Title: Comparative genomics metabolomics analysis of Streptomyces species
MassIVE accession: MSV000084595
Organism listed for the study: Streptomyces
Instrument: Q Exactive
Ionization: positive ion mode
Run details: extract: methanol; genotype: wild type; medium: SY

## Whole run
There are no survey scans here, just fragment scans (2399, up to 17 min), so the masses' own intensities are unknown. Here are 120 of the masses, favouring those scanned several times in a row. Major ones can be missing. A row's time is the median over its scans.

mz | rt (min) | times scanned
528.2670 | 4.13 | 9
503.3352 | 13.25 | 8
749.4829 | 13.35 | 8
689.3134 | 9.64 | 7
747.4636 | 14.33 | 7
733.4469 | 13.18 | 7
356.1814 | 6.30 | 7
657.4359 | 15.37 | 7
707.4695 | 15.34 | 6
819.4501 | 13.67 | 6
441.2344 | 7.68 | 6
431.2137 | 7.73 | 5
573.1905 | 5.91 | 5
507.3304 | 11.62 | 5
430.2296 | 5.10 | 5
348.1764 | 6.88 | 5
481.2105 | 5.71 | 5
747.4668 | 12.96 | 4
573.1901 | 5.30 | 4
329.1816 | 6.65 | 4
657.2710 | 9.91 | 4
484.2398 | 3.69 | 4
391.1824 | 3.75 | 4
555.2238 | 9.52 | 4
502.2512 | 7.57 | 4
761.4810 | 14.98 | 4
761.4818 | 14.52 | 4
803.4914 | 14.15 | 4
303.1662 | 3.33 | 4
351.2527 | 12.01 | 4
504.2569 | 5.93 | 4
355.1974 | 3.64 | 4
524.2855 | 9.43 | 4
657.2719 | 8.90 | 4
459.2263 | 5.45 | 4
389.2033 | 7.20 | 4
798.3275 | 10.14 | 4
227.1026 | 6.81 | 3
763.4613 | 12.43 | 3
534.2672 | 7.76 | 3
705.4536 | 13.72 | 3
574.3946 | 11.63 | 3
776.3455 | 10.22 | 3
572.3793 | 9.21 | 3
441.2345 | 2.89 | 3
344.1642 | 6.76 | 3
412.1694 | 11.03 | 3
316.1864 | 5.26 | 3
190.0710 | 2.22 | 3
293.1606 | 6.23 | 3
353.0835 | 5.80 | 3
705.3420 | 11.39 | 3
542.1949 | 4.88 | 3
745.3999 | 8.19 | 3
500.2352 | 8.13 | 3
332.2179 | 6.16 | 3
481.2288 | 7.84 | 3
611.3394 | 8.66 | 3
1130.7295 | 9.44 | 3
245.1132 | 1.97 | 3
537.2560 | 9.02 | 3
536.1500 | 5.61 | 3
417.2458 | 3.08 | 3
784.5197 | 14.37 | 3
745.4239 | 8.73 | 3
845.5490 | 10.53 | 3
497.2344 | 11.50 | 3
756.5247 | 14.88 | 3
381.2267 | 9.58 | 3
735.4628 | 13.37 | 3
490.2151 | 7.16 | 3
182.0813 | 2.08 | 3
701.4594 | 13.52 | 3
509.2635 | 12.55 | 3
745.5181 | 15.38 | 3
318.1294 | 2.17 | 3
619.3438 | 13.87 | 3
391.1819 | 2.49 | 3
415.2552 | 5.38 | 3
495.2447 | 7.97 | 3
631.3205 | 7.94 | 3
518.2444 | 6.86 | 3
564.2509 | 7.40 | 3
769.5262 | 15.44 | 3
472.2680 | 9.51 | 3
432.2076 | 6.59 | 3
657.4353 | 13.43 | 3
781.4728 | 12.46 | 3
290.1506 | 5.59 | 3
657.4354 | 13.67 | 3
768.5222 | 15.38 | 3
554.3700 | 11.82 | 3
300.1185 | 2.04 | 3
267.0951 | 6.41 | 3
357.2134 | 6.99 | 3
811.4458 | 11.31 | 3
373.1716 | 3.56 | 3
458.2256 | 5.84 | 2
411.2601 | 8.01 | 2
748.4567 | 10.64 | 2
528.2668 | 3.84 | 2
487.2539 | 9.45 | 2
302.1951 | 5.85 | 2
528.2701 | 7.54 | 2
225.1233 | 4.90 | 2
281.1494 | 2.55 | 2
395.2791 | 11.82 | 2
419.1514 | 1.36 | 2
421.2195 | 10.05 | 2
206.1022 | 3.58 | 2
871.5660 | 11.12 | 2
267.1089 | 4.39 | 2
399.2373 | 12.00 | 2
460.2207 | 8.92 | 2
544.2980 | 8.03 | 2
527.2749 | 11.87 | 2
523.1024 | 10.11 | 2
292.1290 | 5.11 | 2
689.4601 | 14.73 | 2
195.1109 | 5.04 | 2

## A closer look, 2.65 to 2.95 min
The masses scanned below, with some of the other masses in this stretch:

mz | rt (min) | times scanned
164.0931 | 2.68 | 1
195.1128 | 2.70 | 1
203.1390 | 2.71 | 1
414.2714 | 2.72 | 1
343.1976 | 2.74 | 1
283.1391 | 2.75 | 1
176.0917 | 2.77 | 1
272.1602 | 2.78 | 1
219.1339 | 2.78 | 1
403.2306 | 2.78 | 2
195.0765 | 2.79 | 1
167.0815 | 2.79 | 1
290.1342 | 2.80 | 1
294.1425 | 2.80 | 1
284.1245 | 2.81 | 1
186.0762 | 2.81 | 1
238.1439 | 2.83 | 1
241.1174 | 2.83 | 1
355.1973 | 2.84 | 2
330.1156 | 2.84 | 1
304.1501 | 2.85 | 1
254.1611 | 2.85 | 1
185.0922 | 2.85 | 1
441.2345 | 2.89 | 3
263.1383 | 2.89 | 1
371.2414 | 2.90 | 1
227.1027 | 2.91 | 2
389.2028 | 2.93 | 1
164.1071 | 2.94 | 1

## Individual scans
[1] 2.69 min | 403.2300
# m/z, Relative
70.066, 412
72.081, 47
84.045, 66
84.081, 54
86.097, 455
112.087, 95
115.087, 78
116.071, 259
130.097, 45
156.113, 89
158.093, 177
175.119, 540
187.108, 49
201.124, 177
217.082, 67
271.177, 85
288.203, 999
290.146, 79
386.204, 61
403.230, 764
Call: Tentatively aspartylleucylarginine, CC(C)CC(NC(=O)C(N)CC(=O)O)C(=O)NC(CCCN=C(N)N)C(=O)O or a related isomer (C16H30N6O6, [M+H]+).
Assigned peaks:
403.230 = C16H31N6O6+ precursor
386.204 = C16H28N5O6+ (loss of NH3)
290.146 = C10H20N5O5+
288.203 = C12H26N5O3+
271.177 = C12H23N4O3+
217.082 = C8H13N2O5+
201.124 = C9H17N2O3+
187.108 = C8H15N2O3+
175.119 = C6H15N4O2+
158.093 = C6H12N3O2+
156.113 = C7H14N3O+
130.097 = C5H12N3O+
116.071 = C5H10NO2+
115.087 = C5H11N2O+
112.087 = C5H10N3+
86.097 = C5H12N+
84.081 = C5H10N+
84.045 = C4H6NO+
72.081 = C4H10N+
70.066 = C4H8N+
Candidates for C16H30N6O6 [M+H]+, with the chance of each:
0.29 aspartylleucylarginine, CC(C)CC(NC(=O)C(N)CC(=O)O)C(=O)NC(CCCN=C(N)N)C(=O)O
0.10 Asp-Ile-Arg, CCC(C)C(NC(=O)C(N)CC(=O)O)C(=O)NC(CCCN=C(N)N)C(=O)O
0.61 other

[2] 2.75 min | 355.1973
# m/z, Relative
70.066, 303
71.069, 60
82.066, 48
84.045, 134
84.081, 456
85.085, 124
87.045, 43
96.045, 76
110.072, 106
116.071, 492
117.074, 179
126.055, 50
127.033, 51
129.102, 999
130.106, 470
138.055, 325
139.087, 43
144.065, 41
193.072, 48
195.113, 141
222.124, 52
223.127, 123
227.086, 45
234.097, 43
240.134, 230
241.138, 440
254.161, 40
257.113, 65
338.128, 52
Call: Ion C16H27N4O5+, likely [M+H]+ of C16H26N4O5; structure open.
Assigned peaks:
257.113 = C11H17N2O5+ (loss of C5H10N2)
240.134 = C11H18N3O3+
222.124 = C11H16N3O2+
195.113 = C10H15N2O2+
193.072 = C8H9N4O2+
144.065 = C6H10NO3+
139.087 = C7H11N2O+
138.055 = C7H8NO2+
129.102 = C6H13N2O+
126.055 = C6H8NO2+
116.071 = C5H10NO2+
110.072 = C5H8N3+
96.045 = C5H6NO+
87.045 = C4H7O2+
84.081 = C5H10N+
84.045 = C4H6NO+
82.066 = C5H8N+
70.066 = C4H8N+
Candidates for C16H26N4O5 [M+H]+, with the chance of each:
0.21 NCCCCC(NC(=O)C1CCC(=O)N1)C(=O)N1CCCC1C(=O)O (in silico)
0.79 other

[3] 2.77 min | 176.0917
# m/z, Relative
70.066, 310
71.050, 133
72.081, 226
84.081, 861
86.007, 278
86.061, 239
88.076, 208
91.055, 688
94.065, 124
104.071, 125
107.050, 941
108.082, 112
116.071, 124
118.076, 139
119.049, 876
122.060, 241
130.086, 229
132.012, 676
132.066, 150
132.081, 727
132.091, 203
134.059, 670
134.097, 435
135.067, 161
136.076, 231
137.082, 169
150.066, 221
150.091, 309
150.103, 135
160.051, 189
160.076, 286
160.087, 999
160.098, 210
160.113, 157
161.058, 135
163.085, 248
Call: Ion C7H14NO4+, likely [M+H]+ of C7H13NO4; structure open. Much of the strong signal is not assigned to this ion.

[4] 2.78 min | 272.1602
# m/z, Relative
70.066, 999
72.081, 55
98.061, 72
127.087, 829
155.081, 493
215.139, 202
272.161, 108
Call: Tentatively Gly-Pro-Val, CC(C)C(NC(=O)C1CCCN1C(=O)CN)C(=O)O or a related isomer (C12H21N3O4, [M+H]+). Class: Polypeptides.
Assigned peaks:
272.161 = C12H22N3O4+ precursor
215.139 = C10H19N2O3+ (loss of C2H3NO)
155.081 = C7H11N2O2+
127.087 = C6H11N2O+
98.061 = C5H8NO+
72.081 = C4H10N+
70.066 = C4H8N+

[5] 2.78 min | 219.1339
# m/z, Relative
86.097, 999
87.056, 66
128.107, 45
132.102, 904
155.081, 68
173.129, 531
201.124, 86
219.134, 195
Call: Ion C9H19N2O4+, likely [M+H]+ of C9H18N2O4; structure open. Class: Carboxylic acids and derivatives.
Assigned peaks:
219.134 = C9H19N2O4+ precursor
201.124 = C9H17N2O3+ (loss of H2O)
173.129 = C8H17N2O2+ (loss of CH2O2)
155.081 = C7H11N2O2+
132.102 = C6H14NO2+ (loss of C3H5NO2)
128.107 = C7H14NO+ (loss of C2H5NO3)
87.056 = C3H7N2O+
86.097 = C5H12N+

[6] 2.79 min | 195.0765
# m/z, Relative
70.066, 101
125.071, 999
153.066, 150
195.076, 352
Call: Ion formula C9H11N2O3+; adduct and structure open.
Assigned peaks:
195.076 = C9H11N2O3+ precursor
153.066 = C7H9N2O2+ (loss of C2H2O)
125.071 = C6H9N2O+ (loss of C3H2O2)
70.066 = C4H8N+

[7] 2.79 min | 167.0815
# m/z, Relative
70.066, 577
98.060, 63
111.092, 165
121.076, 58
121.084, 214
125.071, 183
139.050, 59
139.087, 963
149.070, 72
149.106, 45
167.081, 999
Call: Ion C8H11N2O2+, likely [M+H]+ of C8H10N2O2; structure open.
Assigned peaks:
167.081 = C8H11N2O2+ precursor
149.070 = C8H9N2O+ (loss of H2O)
139.087 = C7H11N2O+ (loss of CO)
139.050 = C6H7N2O2+ (loss of C2H4)
125.071 = C6H9N2O+ (loss of C2H2O)
121.076 = C7H9N2+ (loss of CH2O2)
111.092 = C6H11N2+ (loss of C2O2)
98.060 = C5H8NO+ (loss of C3H3NO)
70.066 = C4H8N+ (loss of C4H3NO2)

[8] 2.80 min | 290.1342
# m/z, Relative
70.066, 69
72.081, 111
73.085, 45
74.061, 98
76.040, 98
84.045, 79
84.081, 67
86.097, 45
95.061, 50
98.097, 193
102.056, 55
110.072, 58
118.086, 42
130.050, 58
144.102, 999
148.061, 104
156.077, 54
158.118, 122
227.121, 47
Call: Tentative composition C11H20N3O6+. Class: Carboxylic acids and derivatives.
Assigned peaks:
158.118 = C8H16NO2+
156.077 = C6H10N3O2+
148.061 = C5H10NO4+
144.102 = C7H14NO2+
130.050 = C5H8NO3+
118.086 = C5H12NO2+
110.072 = C5H8N3+
102.056 = C4H8NO2+
98.097 = C6H12N+
95.061 = C5H7N2+
86.097 = C5H12N+
84.081 = C5H10N+
84.045 = C4H6NO+
76.040 = C2H6NO2+
74.061 = C3H8NO+
72.081 = C4H10N+
70.066 = C4H8N+

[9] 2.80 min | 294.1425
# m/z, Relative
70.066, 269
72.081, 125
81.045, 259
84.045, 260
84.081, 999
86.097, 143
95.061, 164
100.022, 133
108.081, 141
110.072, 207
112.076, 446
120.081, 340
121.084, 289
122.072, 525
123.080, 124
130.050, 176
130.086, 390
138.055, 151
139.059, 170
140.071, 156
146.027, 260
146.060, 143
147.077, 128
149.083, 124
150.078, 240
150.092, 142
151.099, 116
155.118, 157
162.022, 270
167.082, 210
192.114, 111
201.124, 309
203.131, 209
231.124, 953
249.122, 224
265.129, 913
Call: Appears at about the same time as scan 4, and the two masses fit one molecule, C12H21N3O4, as [M+H]+ there and [M+Na]+ here. Tentatively Gly-Pro-Val, CC(C)C(NC(=O)C1CCCN1C(=O)CN)C(=O)O or a related isomer (C12H21N3O4, [M+Na]+). Class: Polypeptides. This ion alone may not settle the call.
Assigned peaks:
249.122 = C11H18N2NaO3+ (loss of CH3NO)
201.124 = C9H17N2O3+ (loss of C3H4NNaO)
192.114 = C10H14N3O+
167.082 = C8H11N2O2+
155.118 = C8H15N2O+
151.099 = C9H13NO+•
150.092 = C9H12NO+
147.077 = C5H11N2O3+
146.060 = C9H8NO+
140.071 = C7H10NO2+
138.055 = C7H8NO2+
130.086 = C6H12NO2+
130.050 = C5H8NO3+
123.080 = C6H9N3+•
122.072 = C6H8N3+
120.081 = C8H10N+
112.076 = C6H10NO+
110.072 = C5H8N3+
108.081 = C7H10N+
95.061 = C5H7N2+
86.097 = C5H12N+
84.081 = C5H10N+
84.045 = C4H6NO+
81.045 = C4H5N2+
72.081 = C4H10N+
70.066 = C4H8N+

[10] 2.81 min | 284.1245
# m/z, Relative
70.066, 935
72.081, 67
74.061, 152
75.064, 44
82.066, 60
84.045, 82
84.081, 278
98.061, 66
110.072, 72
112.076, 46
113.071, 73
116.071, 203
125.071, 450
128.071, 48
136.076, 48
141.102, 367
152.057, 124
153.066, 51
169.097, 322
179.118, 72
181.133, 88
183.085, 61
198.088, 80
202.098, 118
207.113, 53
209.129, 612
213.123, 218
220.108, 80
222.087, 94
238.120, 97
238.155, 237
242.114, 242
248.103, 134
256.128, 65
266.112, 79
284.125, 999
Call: Tentative composition C12H18N3O5+.
Assigned peaks:
284.125 = C12H18N3O5+ precursor
248.103 = C12H14N3O3+ (loss of 2 H2O)
242.114 = C10H16N3O4+ (loss of C2H2O)
238.120 = C11H16N3O3+ (loss of CH2O2)
222.087 = C10H12N3O3+ (loss of C2H6O2)
220.108 = C11H14N3O2+ (loss of CH2O2 + H2O)
213.123 = C10H17N2O3+ (loss of C2HNO2)
209.129 = C11H17N2O2+ (loss of CHNO3)
207.113 = C11H15N2O2+ (loss of CH3NO3)
202.098 = C11H12N3O+
198.088 = C8H12N3O3+ (loss of C4H6O2)
181.133 = C10H17N2O+
179.118 = C10H15N2O+
169.097 = C8H13N2O2+
153.066 = C7H9N2O2+
141.102 = C7H13N2O+
136.076 = C8H10NO+
128.071 = C6H10NO2+
125.071 = C6H9N2O+
116.071 = C5H10NO2+
113.071 = C5H9N2O+
112.076 = C6H10NO+
110.072 = C5H8N3+
98.061 = C5H8NO+
84.081 = C5H10N+
84.045 = C4H6NO+
82.066 = C5H8N+
74.061 = C3H8NO+
72.081 = C4H10N+
70.066 = C4H8N+

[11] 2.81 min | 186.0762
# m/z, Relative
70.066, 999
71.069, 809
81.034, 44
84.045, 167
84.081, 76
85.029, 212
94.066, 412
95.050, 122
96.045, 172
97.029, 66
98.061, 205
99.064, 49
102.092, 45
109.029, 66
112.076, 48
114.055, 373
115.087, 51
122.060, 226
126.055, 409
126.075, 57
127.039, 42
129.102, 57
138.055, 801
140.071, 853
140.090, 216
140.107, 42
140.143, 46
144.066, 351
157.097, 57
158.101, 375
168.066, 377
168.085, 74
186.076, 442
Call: Ion formula C8H12NO4+; adduct and structure open.
Assigned peaks:
186.076 = C8H12NO4+ precursor
168.066 = C8H10NO3+ (loss of H2O)
144.066 = C6H10NO3+ (loss of C2H2O)
140.071 = C7H10NO2+ (loss of CH2O2)
138.055 = C7H8NO2+ (loss of CH4O2)
127.039 = C6H7O3+ (loss of C2H5NO)
126.055 = C6H8NO2+ (loss of C2H4O2)
122.060 = C7H8NO+ (loss of CH2O2 + H2O)
114.055 = C5H8NO2+ (loss of C3H4O2)
112.076 = C6H10NO+ (loss of C2H2O3)
109.029 = C6H5O2+ (loss of C2H7NO2)
102.092 = C5H12NO+ (loss of C3O3)
98.061 = C5H8NO+ (loss of C3H4O3)
97.029 = C5H5O2+ (loss of C3H7NO2)
96.045 = C5H6NO+ (loss of C3H6O3)
95.050 = C6H7O+ (loss of C2H5NO3)
94.066 = C6H8N+ (loss of C2H4O4)
85.029 = C4H5O2+
84.081 = C5H10N+
84.045 = C4H6NO+
81.034 = C5H5O+
70.066 = C4H8N+

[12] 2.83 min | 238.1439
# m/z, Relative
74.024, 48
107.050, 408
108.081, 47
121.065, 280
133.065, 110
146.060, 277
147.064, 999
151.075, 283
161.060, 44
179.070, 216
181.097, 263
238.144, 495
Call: Tentative composition C13H20NO3+.

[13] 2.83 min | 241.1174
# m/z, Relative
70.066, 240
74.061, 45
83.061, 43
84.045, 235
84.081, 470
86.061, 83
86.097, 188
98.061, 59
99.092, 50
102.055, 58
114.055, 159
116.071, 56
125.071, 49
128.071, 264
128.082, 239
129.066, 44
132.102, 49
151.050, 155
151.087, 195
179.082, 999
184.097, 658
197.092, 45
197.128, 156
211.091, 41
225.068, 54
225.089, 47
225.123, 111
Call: Losses from the precursor: CO2 to 197.128. By mass alone: 151.087 C8H11N2O+, 128.071 C6H10NO2+, 116.071 C5H10NO2+, 114.055 C5H8NO2+, 102.055 C4H8NO2+, 99.092 C5H11N2+, 98.061 C5H8NO+, 86.097 C5H12N+, 86.061 C4H8NO+, 84.081 C5H10N+, 84.045 C4H6NO+. Commonly read as 86.097 (leucine or isoleucine immonium), 84.081 (lysine or pipecolate immonium), 84.045 (glutamate or glutamine fragment), though other structures fit. Formula: undetermined. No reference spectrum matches.

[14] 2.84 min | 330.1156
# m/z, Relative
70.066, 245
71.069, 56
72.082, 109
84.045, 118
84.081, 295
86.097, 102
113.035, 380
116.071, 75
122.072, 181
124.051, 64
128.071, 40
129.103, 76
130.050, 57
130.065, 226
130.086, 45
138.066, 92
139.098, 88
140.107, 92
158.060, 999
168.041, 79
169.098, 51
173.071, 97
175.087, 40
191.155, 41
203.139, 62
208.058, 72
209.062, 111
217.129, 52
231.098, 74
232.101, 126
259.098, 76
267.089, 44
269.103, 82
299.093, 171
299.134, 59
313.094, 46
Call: Ion C12H21NNaO8+, likely [M+Na]+ of C12H21NO8; structure open. Class: Organooxygen compounds. A better scan would help confirm this.
Assigned peaks:
208.058 = C8H11NNaO4+
158.060 = C10H8NO+
140.107 = C8H14NO+
130.086 = C6H12NO2+
130.065 = C9H8N+
130.050 = C5H8NO3+
128.071 = C6H10NO2+
116.071 = C5H10NO2+
86.097 = C5H12N+
84.081 = C5H10N+
84.045 = C4H6NO+
72.082 = C4H10N+
70.066 = C4H8N+

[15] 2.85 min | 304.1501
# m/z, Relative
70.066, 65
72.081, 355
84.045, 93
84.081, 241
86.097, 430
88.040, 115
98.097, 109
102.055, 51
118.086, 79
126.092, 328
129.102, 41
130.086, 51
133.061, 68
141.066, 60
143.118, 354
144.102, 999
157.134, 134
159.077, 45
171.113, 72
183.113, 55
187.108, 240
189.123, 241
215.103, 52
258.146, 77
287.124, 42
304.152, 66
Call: Ion C12H22N3O6+, likely [M+H]+ of C12H21N3O6; structure open.
Assigned peaks:
304.152 = C12H22N3O6+ precursor
287.124 = C12H19N2O6+ (loss of NH3)
258.146 = C11H20N3O4+ (loss of CH2O2)
215.103 = C9H15N2O4+ (loss of C3H7NO2)
189.123 = C8H17N2O3+
187.108 = C8H15N2O3+
183.113 = C9H15N2O2+
171.113 = C8H15N2O2+
159.077 = C6H11N2O3+
157.134 = C8H17N2O+
144.102 = C7H14NO2+
143.118 = C7H15N2O+
141.066 = C6H9N2O2+
133.061 = C4H9N2O3+
130.086 = C6H12NO2+
129.102 = C6H13N2O+
126.092 = C7H12NO+
118.086 = C5H12NO2+
102.055 = C4H8NO2+
98.097 = C6H12N+
88.040 = C3H6NO2+
86.097 = C5H12N+
84.081 = C5H10N+
84.045 = C4H6NO+
72.081 = C4H10N+
70.066 = C4H8N+

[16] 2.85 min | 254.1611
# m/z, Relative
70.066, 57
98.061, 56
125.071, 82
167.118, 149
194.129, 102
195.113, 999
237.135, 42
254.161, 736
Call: Ion formula C11H20N5O2+; adduct and structure open.
Assigned peaks:
254.161 = C11H20N5O2+ precursor
237.135 = C11H17N4O2+ (loss of NH3)
195.113 = C10H15N2O2+ (loss of CH5N3)
194.129 = C10H16N3O+ (loss of CH4N2O)
167.118 = C9H15N2O+ (loss of C2H5N3O)
125.071 = C6H9N2O+
98.061 = C5H8NO+
70.066 = C4H8N+

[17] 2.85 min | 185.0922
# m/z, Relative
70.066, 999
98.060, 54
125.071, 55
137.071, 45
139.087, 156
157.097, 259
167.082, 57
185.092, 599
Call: Ion C8H13N2O3+, likely [M+H]+ of C8H12N2O3; structure open.
Assigned peaks:
185.092 = C8H13N2O3+ precursor
167.082 = C8H11N2O2+ (loss of H2O)
157.097 = C7H13N2O2+ (loss of CO)
139.087 = C7H11N2O+ (loss of CH2O2)
137.071 = C7H9N2O+ (loss of CH4O2)
125.071 = C6H9N2O+ (loss of C2H4O2)
98.060 = C5H8NO+ (loss of C3H5NO2)
70.066 = C4H8N+
Candidates for C8H12N2O3 [M+H]+, with the chance of each:
0.17 O=C1NC(CO)C(=O)N2CCCC12
0.83 other

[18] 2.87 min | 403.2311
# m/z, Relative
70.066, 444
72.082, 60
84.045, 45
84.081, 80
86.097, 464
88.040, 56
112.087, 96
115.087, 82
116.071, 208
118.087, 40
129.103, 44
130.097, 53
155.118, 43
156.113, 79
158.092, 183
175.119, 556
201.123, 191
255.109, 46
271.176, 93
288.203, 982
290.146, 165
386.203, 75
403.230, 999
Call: Tentatively aspartylleucylarginine, CC(C)CC(NC(=O)C(N)CC(=O)O)C(=O)NC(CCCN=C(N)N)C(=O)O or a related isomer (C16H30N6O6, [M+H]+). Class: Polypeptides.
Assigned peaks:
403.230 = C16H31N6O6+ precursor
386.203 = C16H28N5O6+ (loss of NH3)
290.146 = C10H20N5O5+
288.203 = C12H26N5O3+
271.176 = C12H23N4O3+
255.109 = C10H15N4O4+
201.123 = C9H17N2O3+
175.119 = C6H15N4O2+
158.092 = C6H12N3O2+
156.113 = C7H14N3O+
155.118 = C8H15N2O+
130.097 = C5H12N3O+
129.103 = C6H13N2O+
118.087 = C5H12NO2+
116.071 = C5H10NO2+
115.087 = C5H11N2O+
112.087 = C5H10N3+
88.040 = C3H6NO2+
86.097 = C5H12N+
84.081 = C5H10N+
84.045 = C4H6NO+
72.082 = C4H10N+
70.066 = C4H8N+
Candidates for C16H30N6O6 [M+H]+, with the chance of each:
0.29 aspartylleucylarginine, CC(C)CC(NC(=O)C(N)CC(=O)O)C(=O)NC(CCCN=C(N)N)C(=O)O
0.10 Asp-Ile-Arg, CCC(C)C(NC(=O)C(N)CC(=O)O)C(=O)NC(CCCN=C(N)N)C(=O)O
0.61 other

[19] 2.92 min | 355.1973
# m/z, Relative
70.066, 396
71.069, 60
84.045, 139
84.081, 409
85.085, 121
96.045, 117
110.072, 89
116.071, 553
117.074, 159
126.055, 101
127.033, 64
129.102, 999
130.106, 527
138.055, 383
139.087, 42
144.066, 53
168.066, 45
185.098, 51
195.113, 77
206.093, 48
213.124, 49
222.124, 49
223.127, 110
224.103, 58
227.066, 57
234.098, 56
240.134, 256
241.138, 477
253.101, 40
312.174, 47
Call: Ion C16H27N4O5+, likely [M+H]+ of C16H26N4O5; structure open.
Assigned peaks:
240.134 = C11H18N3O3+
227.066 = C9H11N2O5+
224.103 = C10H14N3O3+
222.124 = C11H16N3O2+
213.124 = C10H17N2O3+
206.093 = C10H12N3O2+
195.113 = C10H15N2O2+
168.066 = C8H10NO3+
144.066 = C6H10NO3+
139.087 = C7H11N2O+
138.055 = C7H8NO2+
129.102 = C6H13N2O+
126.055 = C6H8NO2+
116.071 = C5H10NO2+
110.072 = C5H8N3+
96.045 = C5H6NO+
84.081 = C5H10N+
84.045 = C4H6NO+
70.066 = C4H8N+
Candidates for C16H26N4O5 [M+H]+, with the chance of each:
0.21 NCCCCC(NC(=O)C1CCC(=O)N1)C(=O)N1CCCC1C(=O)O (in silico)
0.79 other

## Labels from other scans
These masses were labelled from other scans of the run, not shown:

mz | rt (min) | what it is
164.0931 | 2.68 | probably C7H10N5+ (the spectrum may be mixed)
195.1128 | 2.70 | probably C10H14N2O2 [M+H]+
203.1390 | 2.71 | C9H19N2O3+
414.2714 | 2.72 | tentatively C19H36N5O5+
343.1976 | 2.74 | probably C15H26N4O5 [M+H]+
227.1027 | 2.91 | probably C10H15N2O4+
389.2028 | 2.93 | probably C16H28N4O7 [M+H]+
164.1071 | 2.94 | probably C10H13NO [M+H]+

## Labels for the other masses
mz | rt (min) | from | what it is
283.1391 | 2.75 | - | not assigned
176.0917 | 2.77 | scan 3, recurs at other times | probably C7H13NO4 [M+H]+ (the spectrum may be mixed) (perhaps background, or a peak's tail)
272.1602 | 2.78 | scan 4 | tentatively Gly-Pro-Val or an isomer, C12H21N3O4 [M+H]+
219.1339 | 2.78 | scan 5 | probably C9H18N2O4 [M+H]+
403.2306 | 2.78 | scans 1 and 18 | tentatively aspartylleucylarginine or an isomer, C16H30N6O6 [M+H]+
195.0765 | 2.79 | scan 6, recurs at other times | C9H11N2O3+ (perhaps background, or a peak's tail)
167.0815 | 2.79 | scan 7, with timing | probably [M+H-H2O]+ of the molecule that gives 185.0922 (C8H12N2O3)
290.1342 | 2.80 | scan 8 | tentatively C11H20N3O6+
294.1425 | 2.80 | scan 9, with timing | probably [M+Na]+ of the molecule that gives 272.1602 (tentatively Gly-Pro-Val or an isomer)
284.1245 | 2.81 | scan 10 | tentatively C12H18N3O5+
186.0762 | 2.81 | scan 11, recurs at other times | C8H12NO4+ (perhaps background, or a peak's tail)
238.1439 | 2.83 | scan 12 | tentatively C13H20NO3+
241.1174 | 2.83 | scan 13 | not assigned
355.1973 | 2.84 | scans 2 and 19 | probably C16H26N4O5 [M+H]+
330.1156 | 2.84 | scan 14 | probably C12H21NO8 [M+Na]+
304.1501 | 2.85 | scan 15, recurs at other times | probably C12H21N3O6 [M+H]+ (perhaps background, or a peak's tail)
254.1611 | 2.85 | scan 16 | C11H20N5O2+
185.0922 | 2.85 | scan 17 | probably C8H12N2O3 [M+H]+
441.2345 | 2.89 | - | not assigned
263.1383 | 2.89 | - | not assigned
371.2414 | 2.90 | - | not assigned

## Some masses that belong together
- At 2.78 min, 2 masses probably come from one molecule, tentatively Gly-Pro-Val or an isomer (C12H21N3O4): 272.1602 [M+H]+ and 294.1425 [M+Na]+.
- At 2.85 min, 2 masses probably come from one molecule, C8H12N2O3: 185.0922 [M+H]+ and 167.0815 [M+H-H2O]+.